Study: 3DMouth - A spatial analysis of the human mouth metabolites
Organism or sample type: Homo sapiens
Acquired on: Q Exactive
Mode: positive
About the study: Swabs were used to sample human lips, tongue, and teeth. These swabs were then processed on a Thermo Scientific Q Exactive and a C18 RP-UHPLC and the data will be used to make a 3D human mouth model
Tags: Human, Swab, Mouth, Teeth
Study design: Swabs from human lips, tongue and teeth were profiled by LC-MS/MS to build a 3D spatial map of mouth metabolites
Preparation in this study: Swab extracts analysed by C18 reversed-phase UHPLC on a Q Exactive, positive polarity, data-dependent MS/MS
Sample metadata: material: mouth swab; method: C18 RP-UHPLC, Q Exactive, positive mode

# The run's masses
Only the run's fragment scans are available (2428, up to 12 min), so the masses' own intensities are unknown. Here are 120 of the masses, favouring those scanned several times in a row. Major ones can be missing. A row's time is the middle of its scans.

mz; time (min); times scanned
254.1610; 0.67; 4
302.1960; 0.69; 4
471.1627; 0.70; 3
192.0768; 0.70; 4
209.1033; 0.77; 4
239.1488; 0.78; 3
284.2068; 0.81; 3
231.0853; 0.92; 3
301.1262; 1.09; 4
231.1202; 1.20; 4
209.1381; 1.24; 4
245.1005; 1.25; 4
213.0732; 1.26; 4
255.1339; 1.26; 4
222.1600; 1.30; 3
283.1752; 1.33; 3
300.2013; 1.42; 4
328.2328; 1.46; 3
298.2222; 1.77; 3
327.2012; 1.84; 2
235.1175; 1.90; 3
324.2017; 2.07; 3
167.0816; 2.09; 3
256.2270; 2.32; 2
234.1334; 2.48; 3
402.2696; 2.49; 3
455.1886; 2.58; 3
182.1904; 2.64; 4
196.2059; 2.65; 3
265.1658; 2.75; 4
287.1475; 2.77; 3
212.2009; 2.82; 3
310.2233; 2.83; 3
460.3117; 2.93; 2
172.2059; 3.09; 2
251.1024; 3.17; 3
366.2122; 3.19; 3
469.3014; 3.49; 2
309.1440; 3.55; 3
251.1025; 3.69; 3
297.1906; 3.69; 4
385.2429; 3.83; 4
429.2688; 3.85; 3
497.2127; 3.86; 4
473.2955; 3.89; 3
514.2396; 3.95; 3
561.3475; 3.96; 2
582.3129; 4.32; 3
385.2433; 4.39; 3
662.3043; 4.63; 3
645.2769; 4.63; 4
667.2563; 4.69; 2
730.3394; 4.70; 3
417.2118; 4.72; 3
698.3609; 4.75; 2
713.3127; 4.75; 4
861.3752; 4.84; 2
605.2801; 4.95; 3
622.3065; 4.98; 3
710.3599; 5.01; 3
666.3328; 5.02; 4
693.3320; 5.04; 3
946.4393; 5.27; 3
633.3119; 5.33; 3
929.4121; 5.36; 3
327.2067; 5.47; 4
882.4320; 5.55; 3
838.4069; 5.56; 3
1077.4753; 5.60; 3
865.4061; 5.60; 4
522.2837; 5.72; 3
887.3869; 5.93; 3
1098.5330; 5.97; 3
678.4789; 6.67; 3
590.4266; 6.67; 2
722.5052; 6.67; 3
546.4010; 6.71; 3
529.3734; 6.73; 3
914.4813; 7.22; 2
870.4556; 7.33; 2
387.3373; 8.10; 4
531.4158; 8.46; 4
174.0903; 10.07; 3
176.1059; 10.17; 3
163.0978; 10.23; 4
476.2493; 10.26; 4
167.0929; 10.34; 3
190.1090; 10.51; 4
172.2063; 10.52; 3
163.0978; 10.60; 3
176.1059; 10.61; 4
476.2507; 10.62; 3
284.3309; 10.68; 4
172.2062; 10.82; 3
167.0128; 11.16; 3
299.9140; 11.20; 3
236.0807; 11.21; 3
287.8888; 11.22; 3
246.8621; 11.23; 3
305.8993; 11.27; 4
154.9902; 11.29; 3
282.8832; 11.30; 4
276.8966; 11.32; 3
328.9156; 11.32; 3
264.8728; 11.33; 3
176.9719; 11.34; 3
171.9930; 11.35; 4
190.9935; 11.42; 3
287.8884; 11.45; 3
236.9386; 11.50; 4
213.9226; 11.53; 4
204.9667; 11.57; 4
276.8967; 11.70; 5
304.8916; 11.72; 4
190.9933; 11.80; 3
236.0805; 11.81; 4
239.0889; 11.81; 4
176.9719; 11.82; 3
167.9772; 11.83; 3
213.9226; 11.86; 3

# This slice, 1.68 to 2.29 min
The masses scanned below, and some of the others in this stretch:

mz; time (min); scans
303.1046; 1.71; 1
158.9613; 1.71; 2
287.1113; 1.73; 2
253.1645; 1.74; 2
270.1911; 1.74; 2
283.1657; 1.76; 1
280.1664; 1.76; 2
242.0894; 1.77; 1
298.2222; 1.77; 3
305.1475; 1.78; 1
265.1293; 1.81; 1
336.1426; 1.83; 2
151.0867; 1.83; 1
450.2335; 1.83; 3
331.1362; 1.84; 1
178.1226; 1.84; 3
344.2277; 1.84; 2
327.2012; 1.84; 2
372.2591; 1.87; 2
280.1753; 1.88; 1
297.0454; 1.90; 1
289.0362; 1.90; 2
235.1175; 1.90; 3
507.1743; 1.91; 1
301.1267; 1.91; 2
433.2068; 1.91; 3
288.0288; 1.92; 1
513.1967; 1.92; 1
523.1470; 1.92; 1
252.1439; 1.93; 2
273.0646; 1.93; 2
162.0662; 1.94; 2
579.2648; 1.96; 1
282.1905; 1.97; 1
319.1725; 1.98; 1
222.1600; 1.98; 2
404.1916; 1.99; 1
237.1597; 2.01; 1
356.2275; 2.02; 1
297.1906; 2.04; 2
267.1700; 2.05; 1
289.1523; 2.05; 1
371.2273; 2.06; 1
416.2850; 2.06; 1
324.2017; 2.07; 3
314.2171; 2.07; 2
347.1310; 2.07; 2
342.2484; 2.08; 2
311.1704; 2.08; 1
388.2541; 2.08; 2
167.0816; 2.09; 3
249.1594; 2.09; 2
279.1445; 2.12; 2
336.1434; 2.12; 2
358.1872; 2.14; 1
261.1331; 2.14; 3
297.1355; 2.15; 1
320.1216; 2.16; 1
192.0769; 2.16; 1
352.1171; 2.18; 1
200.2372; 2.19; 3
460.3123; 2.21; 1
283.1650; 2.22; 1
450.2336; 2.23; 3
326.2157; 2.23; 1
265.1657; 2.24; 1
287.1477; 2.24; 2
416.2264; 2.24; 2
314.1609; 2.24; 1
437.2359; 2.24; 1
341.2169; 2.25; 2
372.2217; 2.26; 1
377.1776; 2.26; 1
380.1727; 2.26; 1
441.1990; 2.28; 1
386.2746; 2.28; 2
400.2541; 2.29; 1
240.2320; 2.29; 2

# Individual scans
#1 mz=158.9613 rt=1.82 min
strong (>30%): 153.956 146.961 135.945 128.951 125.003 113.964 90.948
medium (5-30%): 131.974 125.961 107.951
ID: Likely salt cluster ion.

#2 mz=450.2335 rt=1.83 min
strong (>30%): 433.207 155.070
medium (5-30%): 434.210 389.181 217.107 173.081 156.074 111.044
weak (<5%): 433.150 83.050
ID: Precursor loses NH3 to 433.207. Likely 1,4,7,14,17,20-hexaoxacyclohexacosane-8,13,21,26-tetrone, O=C1CCCCC(=O)OCCOCCOC(=O)CCCCC(=O)OCCOCCO1 (C20H32O10, [M+NH4]+). Likely class: Carboxylic acids and derivatives.
Structure candidates for C20H32O10 [M+NH4]+, most likely first: 1,4,7,14,17,20-hexaoxacyclohexacosane-8,13,21,26-tetrone, O=C1CCCCC(=O)OCCOCCOC(=O)CCCCC(=O)OCCOCCO1, p=0.74 | other, p=0.26

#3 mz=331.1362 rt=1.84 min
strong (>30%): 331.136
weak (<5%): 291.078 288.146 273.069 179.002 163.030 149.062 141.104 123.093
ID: Ion formula probably C13H24NaO8+. This ion alone may not settle the call.

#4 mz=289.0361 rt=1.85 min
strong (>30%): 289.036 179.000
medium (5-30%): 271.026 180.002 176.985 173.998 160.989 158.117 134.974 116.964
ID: Likely metal adduct ion.

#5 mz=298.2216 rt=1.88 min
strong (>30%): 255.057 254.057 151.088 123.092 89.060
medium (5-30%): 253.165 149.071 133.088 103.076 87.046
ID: Precursor loses C2H7N to 253.165. Ion formula probably C13H32NO6+. A better scan would help confirm this. Some main peaks are unassigned, so the spectrum may be mixed.

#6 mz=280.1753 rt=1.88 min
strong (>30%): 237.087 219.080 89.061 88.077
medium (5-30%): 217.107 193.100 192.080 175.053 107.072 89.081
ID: Ion formula probably C12H26NO6+. A better scan would help confirm this.

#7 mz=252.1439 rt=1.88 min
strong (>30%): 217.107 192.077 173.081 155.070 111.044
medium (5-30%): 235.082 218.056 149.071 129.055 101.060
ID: Precursor loses H2O + NH3 to 217.107. Tentatively 6-[2-(2-hydroxyethoxy)ethoxy]-6-oxohexanoic acid, O=C(O)CCCCC(=O)OCCOCCO or a related isomer (C10H18O6, [M+NH4]+).
Structure candidates for C10H18O6 [M+NH4]+, most likely first: 6-[2-(2-hydroxyethoxy)ethoxy]-6-oxohexanoic acid, O=C(O)CCCCC(=O)OCCOCCO, p=0.41 | bis(2-hydroxyethyl) hexanedioate, O=C(CCCCC(=O)OCCO)OCCO, p=0.22 | bis(2-hydroxyethyl) 3-methylpentanedioate, CC(CC(=O)OCCO)CC(=O)OCCO, p=0.04 | other, p=0.33

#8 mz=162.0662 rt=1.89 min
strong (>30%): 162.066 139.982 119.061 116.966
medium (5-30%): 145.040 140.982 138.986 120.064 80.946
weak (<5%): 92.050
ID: Precursor loses HNCO to 119.061. Assigned ions: 145.040 C8H5N2O+, 119.061 C7H7N2+, 92.050 C6H6N+. C8H8N3O+; most likely C8H7N3O as [M+H]+. No structure assigned. Some main peaks are unassigned, so the spectrum may be mixed.

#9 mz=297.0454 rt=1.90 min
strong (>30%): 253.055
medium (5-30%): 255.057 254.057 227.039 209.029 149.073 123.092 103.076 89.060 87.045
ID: Precursor loses CO2 to 253.055. Low-mass fragments fit 89.060 C4H9O2+, 87.045 C4H7O2+. Tentative formulas, best first: C12H14N2O3PS+ 0.11. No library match.

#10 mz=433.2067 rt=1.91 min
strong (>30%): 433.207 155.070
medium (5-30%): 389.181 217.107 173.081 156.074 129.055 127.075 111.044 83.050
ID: Assigned product ions: 389.181 C18H29O9+, 217.107 C10H17O5+, 129.055 C6H9O3+, 127.075 C7H11O2+, 111.044 C6H7O2+, 83.050 C5H7O+. Tentatively 1,4,7,14,17,20-hexaoxacyclohexacosane-8,13,21,26-tetrone, O=C1CCCCC(=O)OCCOCCOC(=O)CCCCC(=O)OCCOCCO1 (C20H32O10, [M+H]+). Likely class: Carboxylic acids and derivatives.
Structure candidates for C20H32O10 [M+H]+, most likely first: 1,4,7,14,17,20-hexaoxacyclohexacosane-8,13,21,26-tetrone, O=C1CCCCC(=O)OCCOCCOC(=O)CCCCC(=O)OCCOCCO1, p=0.67 | other, p=0.33

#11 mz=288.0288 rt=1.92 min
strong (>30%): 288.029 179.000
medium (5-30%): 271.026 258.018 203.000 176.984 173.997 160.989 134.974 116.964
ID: Probably not a sample metabolite as such: iron adduct ion, FeC10H16O6+.

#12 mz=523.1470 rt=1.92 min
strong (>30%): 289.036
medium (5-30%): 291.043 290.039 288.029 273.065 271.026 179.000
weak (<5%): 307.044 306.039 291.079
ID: Tentative formulas, best first: C16H31N2O15S+ 0.09. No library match.

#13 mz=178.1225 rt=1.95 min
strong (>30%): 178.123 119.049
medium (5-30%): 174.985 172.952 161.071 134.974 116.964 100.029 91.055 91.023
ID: Precursor loses C3H9N to 119.049. Peaks explained: 119.049 C8H7O+, 91.055 C7H7+. Composition C11H16NO+; not identified further.

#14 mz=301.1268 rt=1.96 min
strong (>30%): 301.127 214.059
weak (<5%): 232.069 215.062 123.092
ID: C13H18N4NaO3+; most likely C13H18N4O3 as [M+Na]+. No structure assigned. This ion alone may not settle the call.

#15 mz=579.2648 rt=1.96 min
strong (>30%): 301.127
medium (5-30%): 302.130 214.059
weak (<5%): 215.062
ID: Comes out with scan 14, and the two masses fit one molecule, C13H18N4O3, as [M+Na]+ there and [2M+Na]+ here. The ion is then C26H36N8NaO6+.

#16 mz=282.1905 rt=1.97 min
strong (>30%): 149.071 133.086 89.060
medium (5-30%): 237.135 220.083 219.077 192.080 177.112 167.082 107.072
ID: Low-mass fragments fit 89.060 C4H9O2+. No confident formula. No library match.

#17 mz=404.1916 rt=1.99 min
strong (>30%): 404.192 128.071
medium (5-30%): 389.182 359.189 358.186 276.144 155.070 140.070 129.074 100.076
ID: Precursor loses CH2O2 to 358.186. Peaks explained: 358.186 C17H28NO7+, 128.071 C6H10NO2+. Ion formula probably C18H30NO9+.
Structure candidates for C18H29NO9 [M+H]+, most likely first: O=C(O)CCCCC(=O)OCCOCCOC(=O)CCN1CCCC1C(=O)O (in silico), p=0.10 | other, p=0.90

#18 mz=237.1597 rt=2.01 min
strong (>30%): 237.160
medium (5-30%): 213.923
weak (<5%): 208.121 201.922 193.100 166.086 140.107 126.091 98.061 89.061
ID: Ion formula probably C13H21N2O2+. A better scan would help confirm this.

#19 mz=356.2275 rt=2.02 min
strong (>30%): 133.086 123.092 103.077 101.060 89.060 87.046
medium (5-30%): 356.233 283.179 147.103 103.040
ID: Low-mass fragments fit 89.060 C4H9O2+, 87.046 C4H7O2+. No confident formula. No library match.

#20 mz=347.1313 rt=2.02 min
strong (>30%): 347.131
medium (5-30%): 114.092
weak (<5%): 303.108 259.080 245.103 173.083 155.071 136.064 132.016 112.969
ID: Ion formula probably C13H24NaO9+. This ion alone may not settle the call.

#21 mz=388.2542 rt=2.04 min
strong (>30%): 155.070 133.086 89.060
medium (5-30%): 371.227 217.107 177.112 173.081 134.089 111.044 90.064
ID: Precursor loses NH3 to 371.227. Tentatively Octaethylene glycol, OCCOCCOCCOCCOCCOCCOCCOCCO (C16H34O9, [M+NH4]+). Likely class: Organooxygen compounds.
Structure candidates for C16H34O9 [M+NH4]+, most likely first: Octaethylene glycol, OCCOCCOCCOCCOCCOCCOCCOCCO, p=0.54 | other, p=0.46

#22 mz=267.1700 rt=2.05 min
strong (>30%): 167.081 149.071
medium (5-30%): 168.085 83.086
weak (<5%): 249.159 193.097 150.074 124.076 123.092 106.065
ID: Fragments: 167.081 C8H11N2O2+, 149.071 C8H9N2O+. Ion formula probably C14H23N2O3+.

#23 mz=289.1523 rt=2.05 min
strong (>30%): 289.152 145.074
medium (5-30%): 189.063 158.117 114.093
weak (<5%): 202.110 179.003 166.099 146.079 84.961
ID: Ion formula probably C14H22N2NaO3+. This ion alone may not settle the call.

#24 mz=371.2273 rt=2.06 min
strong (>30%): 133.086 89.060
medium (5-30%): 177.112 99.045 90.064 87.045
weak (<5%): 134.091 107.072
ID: Appears at about the same time as scan 21, and together they fit one molecule, C16H34O9, as [M+NH4]+ there and [M+H]+ here. Fragments: 177.112 C8H17O4+, 99.045 C5H7O2+, 89.060 C4H9O2+, 87.045 C4H7O2+. [M+H]+ of C16H34O9: Octaethylene glycol, OCCOCCOCCOCCOCCOCCOCCOCCO.
Structure candidates for C16H34O9 [M+H]+, most likely first: Octaethylene glycol, OCCOCCOCCOCCOCCOCCOCCOCCO, p=0.92 | other, p=0.08

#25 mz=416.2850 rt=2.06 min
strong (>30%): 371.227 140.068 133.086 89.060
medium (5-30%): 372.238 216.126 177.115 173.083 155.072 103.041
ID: Precursor loses C2H7N to 371.227. C18H42NO9+; most likely C18H38O9 as [M+NH4]+. No structure assigned. Likely class: Organooxygen compounds. A better scan would help confirm this.
Structure candidates for C18H38O9 [M+NH4]+, most likely first: 3,6,9,12,15,18,21,24-octaoxahexacosan-1-ol, CCOCCOCCOCCOCCOCCOCCOCCOCCO, p=0.30 | other, p=0.70

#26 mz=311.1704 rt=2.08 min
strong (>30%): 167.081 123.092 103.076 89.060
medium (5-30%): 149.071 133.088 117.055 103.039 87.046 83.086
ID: Ion formula probably C13H27O8+.

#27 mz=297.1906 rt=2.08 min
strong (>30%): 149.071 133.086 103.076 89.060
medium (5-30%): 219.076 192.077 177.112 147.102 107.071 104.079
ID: Peaks explained: 147.102 C7H15O3+, 107.071 C4H11O3+, 103.076 C5H11O2+, 89.060 C4H9O2+. Tentatively hexaethylene glycol monomethyl ether, COCCOCCOCCOCCOCCOCCO or a related isomer (C13H28O7, [M+H]+). Likely class: Organooxygen compounds.
Structure candidates for C13H28O7 [M+H]+, most likely first: hexaethylene glycol monomethyl ether, COCCOCCOCCOCCOCCOCCO, p=0.45 | other, p=0.55

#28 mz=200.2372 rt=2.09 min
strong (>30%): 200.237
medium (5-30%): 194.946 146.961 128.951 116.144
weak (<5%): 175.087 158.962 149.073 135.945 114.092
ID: Ion formula probably C13H30N+.

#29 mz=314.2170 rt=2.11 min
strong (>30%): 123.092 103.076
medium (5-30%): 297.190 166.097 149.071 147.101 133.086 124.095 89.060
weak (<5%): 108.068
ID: Elutes with scan 27, and together they fit one molecule, C13H28O7, as [M+H]+ there and [M+NH4]+ here. So this ion is probably C13H32NO7+.

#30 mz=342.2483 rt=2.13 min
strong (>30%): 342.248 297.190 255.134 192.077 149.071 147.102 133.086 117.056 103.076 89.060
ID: Precursor loses C2H7N to 297.190. Ion formula probably C15H36NO7+. A better scan would help confirm this.

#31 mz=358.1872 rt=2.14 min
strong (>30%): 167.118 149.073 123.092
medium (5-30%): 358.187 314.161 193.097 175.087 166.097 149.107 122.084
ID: C18H24N5O3+; most likely C18H23N5O3 as [M+H]+. No structure assigned.

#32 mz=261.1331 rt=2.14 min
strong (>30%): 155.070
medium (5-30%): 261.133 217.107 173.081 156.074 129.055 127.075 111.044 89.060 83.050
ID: Probably not a sample metabolite as such: magnesium adduct ion, MgC12H19N3O2+.

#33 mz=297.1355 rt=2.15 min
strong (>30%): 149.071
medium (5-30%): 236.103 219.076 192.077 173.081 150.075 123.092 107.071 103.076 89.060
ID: Ion formula probably C16H17N4O2+. This ion alone may not settle the call.

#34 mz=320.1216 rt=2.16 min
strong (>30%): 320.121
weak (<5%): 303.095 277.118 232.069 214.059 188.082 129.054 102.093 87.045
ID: Precursor loses NH3 to 303.095, HNCO to 277.118, C5H8O4 to 188.082. C13H19N3NaO5+; most likely C13H19N3O5 as [M+Na]+. No structure assigned.

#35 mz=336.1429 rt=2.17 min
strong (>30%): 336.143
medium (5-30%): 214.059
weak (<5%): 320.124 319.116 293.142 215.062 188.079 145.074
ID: Precursor loses NH3 to 319.116. Assigned ions: 319.116 C16H16N4NaO2+, 214.059 C9H9N3NaO2+. C16H19N5NaO2+; most likely C16H19N5O2 as [M+Na]+. No structure assigned.

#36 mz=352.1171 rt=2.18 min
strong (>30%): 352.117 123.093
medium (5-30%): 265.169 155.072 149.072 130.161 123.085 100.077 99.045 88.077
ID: Elutes with scan 35, and together they fit one molecule, C16H19N5O2, as [M+Na]+ there and [M+K]+ here. So this ion is probably C16H19KN5O2+.

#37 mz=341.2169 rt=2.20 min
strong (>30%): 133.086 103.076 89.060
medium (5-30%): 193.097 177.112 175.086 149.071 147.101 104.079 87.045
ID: Tentatively COCCOCCOCCOCCOCCOCCOCCO or a related isomer (C15H32O8, [M+H]+). Likely class: Organooxygen compounds.
Structure candidates for C15H32O8 [M+H]+, most likely first: COCCOCCOCCOCCOCCOCCOCCO, p=0.40 | other, p=0.60

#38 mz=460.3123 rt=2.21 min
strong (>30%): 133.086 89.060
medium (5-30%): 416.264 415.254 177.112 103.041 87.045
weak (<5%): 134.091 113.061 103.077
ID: Precursor loses C2H7N to 415.254. Peaks explained: 415.254 C18H39O10+, 177.112 C8H17O4+, 113.061 C6H9O2+, 103.041 C4H7O3+, 89.060 C4H9O2+, 87.045 C4H7O2+. Tentatively PEG-10EO, CCOCCOCCOCCOCCOCCOCCOCCOCCOCCO (C20H42O10, [M+NH4]+).
Structure candidates for C20H42O10 [M+NH4]+, most likely first: PEG-10EO, CCOCCOCCOCCOCCOCCOCCOCCOCCOCCO, p=0.54 | other, p=0.46

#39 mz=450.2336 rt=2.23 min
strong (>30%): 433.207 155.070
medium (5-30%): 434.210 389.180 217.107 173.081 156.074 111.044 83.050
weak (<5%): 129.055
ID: Precursor loses NH3 to 433.207. Fragment formulas: 433.207 C20H33O10+, 217.107 C10H17O5+. Likely 1,4,7,14,17,20-hexaoxacyclohexacosane-8,13,21,26-tetrone, O=C1CCCCC(=O)OCCOCCOC(=O)CCCCC(=O)OCCOCCO1 (C20H32O10, [M+NH4]+). Likely class: Carboxylic acids and derivatives.
Structure candidates for C20H32O10 [M+NH4]+, most likely first: 1,4,7,14,17,20-hexaoxacyclohexacosane-8,13,21,26-tetrone, O=C1CCCCC(=O)OCCOCCOC(=O)CCCCC(=O)OCCOCCO1, p=0.74 | other, p=0.26

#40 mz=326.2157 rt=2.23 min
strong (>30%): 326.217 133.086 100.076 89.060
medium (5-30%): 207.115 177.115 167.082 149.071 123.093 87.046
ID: Ion formula probably C14H32NO7+. A better scan would help confirm this.

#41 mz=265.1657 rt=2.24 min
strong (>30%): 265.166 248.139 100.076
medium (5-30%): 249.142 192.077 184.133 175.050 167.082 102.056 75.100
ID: Precursor loses NH3 to 248.139. C13H21N4O2+; most likely C13H20N4O2 as [M+H]+. No structure assigned. Likely class: Benzene and substituted derivatives.

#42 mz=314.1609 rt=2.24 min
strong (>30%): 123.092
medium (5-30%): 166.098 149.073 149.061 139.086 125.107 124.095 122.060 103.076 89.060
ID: Ion formula probably C16H20N5O2+.

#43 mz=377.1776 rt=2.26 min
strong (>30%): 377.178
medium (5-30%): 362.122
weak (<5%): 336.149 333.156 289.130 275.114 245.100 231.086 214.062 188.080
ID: Composition C15H30NaO9+; not identified further. This ion alone may not settle the call.

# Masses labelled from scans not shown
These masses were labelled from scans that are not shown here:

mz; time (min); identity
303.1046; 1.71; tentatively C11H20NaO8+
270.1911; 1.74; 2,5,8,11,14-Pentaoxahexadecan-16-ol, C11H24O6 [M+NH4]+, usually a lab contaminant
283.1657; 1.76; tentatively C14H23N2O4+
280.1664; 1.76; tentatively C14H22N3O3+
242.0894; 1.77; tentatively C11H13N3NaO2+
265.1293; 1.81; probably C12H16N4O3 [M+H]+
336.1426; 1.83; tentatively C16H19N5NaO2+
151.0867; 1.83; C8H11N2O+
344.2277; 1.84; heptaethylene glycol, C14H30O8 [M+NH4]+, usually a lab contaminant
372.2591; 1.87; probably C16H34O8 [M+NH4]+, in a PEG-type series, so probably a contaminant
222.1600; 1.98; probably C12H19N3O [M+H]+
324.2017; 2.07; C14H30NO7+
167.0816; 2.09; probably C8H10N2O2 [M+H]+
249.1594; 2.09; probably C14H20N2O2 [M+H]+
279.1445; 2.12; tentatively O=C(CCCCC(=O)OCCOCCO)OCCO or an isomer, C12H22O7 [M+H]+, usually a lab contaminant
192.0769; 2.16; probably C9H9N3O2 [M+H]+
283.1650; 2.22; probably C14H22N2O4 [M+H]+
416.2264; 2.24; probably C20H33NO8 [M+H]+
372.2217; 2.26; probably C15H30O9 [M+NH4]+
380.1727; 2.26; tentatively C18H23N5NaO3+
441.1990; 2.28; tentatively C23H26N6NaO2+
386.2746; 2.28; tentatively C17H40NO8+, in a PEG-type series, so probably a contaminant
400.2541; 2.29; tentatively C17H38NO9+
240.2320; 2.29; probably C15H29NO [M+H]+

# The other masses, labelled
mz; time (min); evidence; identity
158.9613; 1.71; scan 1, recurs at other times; probably a salt cluster ion (perhaps background, or a peak's tail)
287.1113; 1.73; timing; probably [M+Na]+ of the molecule that gives 265.1293 (C12H16N4O3)
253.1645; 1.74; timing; probably [M+H]+ of the molecule that gives 270.1911 (2,5,8,11,14-Pentaoxahexadecan-16-ol), usually a lab contaminant
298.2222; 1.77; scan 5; tentatively C13H32NO6+ (the spectrum may be mixed), in a PEG-type series, so probably a contaminant
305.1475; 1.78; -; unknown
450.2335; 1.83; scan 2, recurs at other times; likely 1,4,7,14,17,20-hexaoxacyclohexacosane-8,13,21,26-tetrone, C20H32O10 [M+NH4]+, usually a lab contaminant (perhaps background, or a peak's tail)
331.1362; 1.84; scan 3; tentatively C13H24NaO8+
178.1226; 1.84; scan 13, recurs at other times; probably C11H16NO+ (perhaps background, or a peak's tail)
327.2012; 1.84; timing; probably [M+H]+ of the molecule that gives 344.2277 (heptaethylene glycol), usually a lab contaminant
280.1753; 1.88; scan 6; tentatively C12H26NO6+
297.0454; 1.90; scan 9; unknown
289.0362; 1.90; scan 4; probably a metal adduct ion
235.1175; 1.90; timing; probably [M+H]+ of the molecule that gives 252.1439 (C10H18O6), usually a lab contaminant
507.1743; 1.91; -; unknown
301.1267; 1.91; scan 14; probably C13H18N4O3 [M+Na]+
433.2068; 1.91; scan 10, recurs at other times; tentatively 1,4,7,14,17,20-hexaoxacyclohexacosane-8,13,21,26-tetrone, C20H32O10 [M+H]+, usually a lab contaminant (perhaps background, or a peak's tail)
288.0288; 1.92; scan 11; probably an iron adduct ion
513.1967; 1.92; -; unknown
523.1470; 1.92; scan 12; unknown
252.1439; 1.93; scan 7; tentatively 6-[2-(2-hydroxyethoxy)ethoxy]-6-oxohexanoic acid or an isomer, C10H18O6 [M+NH4]+, usually a lab contaminant
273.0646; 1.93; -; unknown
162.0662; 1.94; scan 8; probably C8H7N3O [M+H]+ (the spectrum may be mixed)
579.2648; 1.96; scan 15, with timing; probably [2M+Na]+ of the molecule that gives 301.1267 (C13H18N4O3)
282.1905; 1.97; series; likely an ethoxylated polymer, one of a series with steps of C2H4O
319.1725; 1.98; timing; probably [M+Na]+ of the molecule that gives 297.1906 (tentatively hexaethylene glycol monomethyl ether or an isomer), usually a lab contaminant
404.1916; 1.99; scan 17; tentatively C18H30NO9+
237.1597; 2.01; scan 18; tentatively C13H21N2O2+
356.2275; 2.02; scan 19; unknown
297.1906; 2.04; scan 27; tentatively hexaethylene glycol monomethyl ether or an isomer, C13H28O7 [M+H]+, usually a lab contaminant
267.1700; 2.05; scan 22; tentatively C14H23N2O3+
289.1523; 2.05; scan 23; tentatively C14H22N2NaO3+
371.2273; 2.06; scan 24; Octaethylene glycol, C16H34O9 [M+H]+, usually a lab contaminant
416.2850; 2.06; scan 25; probably C18H38O9 [M+NH4]+, in a PEG-type series, so probably a contaminant
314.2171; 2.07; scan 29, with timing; probably [M+NH4]+ of the molecule that gives 297.1906 (tentatively hexaethylene glycol monomethyl ether or an isomer), usually a lab contaminant
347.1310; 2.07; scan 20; tentatively C13H24NaO9+
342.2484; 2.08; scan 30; tentatively C15H36NO7+, in a PEG-type series, so probably a contaminant
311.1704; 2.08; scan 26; tentatively C13H27O8+
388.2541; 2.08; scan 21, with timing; probably [M+NH4]+ of the molecule that gives 371.2273 (Octaethylene glycol), usually a lab contaminant
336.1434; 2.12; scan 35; probably C16H19N5O2 [M+Na]+
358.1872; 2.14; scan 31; probably C18H23N5O3 [M+H]+
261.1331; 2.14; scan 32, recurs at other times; probably a magnesium adduct ion (perhaps background, or a peak's tail)
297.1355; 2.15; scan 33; tentatively C16H17N4O2+
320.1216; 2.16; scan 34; probably C13H19N3O5 [M+Na]+
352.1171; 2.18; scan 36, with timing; probably [M+K]+ of the molecule that gives 336.1434 (C16H19N5O2)
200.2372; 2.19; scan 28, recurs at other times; tentatively C13H30N+ (perhaps background, or a peak's tail)
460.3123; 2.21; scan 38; tentatively PEG-10EO, C20H42O10 [M+NH4]+, usually a lab contaminant
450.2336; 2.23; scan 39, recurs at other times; likely 1,4,7,14,17,20-hexaoxacyclohexacosane-8,13,21,26-tetrone, C20H32O10 [M+NH4]+, usually a lab contaminant (perhaps background, or a peak's tail)
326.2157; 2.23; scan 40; tentatively C14H32NO7+, in a PEG-type series, so probably a contaminant
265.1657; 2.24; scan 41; probably C13H20N4O2 [M+H]+
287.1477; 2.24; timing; probably [M+Na]+ of the molecule that gives 265.1657 (C13H20N4O2)
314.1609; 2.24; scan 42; tentatively C16H20N5O2+
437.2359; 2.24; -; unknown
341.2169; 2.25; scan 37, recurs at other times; tentatively COCCOCCOCCOCCOCCOCCOCCO or an isomer, C15H32O8 [M+H]+, usually a lab contaminant (perhaps background, or a peak's tail)
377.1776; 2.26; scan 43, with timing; probably [M+Na]+ of the molecule that gives 372.2217 (C15H30O9)

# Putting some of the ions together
- At 1.74 min, 2 masses probably come from one molecule, 2,5,8,11,14-Pentaoxahexadecan-16-ol (C11H24O6), usually a lab contaminant: 270.1911 [M+NH4]+ and 253.1645 [M+H]+.
- At 1.81 min, 2 masses probably come from one molecule, C12H16N4O3: 265.1293 [M+H]+ and 287.1113 [M+Na]+.
- At 1.84 min, 2 masses probably come from one molecule, heptaethylene glycol (C14H30O8), usually a lab contaminant: 344.2277 [M+NH4]+ and 327.2012 [M+H]+.
- At 1.91 min, 2 masses probably come from one molecule, C13H18N4O3: 301.1267 [M+Na]+ and 579.2648 [2M+Na]+.
- At 1.93 min, 2 masses probably come from one molecule, tentatively 6-[2-(2-hydroxyethoxy)ethoxy]-6-oxohexanoic acid or an isomer (C10H18O6), usually a lab contaminant: 252.1439 [M+NH4]+ and 235.1175 [M+H]+.
- At 2.04 min, 3 masses probably come from one molecule, tentatively hexaethylene glycol monomethyl ether or an isomer (C13H28O7), usually a lab contaminant: 297.1906 [M+H]+, 319.1725 [M+Na]+ and 314.2171 [M+NH4]+.
- At 2.06 min, 2 masses probably come from one molecule, Octaethylene glycol (C16H34O9), usually a lab contaminant: 371.2273 [M+H]+ and 388.2541 [M+NH4]+.
- At 2.12 min, 2 masses probably come from one molecule, C16H19N5O2: 336.1434 [M+Na]+ and 352.1171 [M+K]+.
- At 2.24 min, 2 masses probably come from one molecule, C13H20N4O2: 265.1657 [M+H]+ and 287.1477 [M+Na]+.
- At 2.26 min, 2 masses probably come from one molecule, C15H30O9: 372.2217 [M+NH4]+ and 377.1776 [M+Na]+.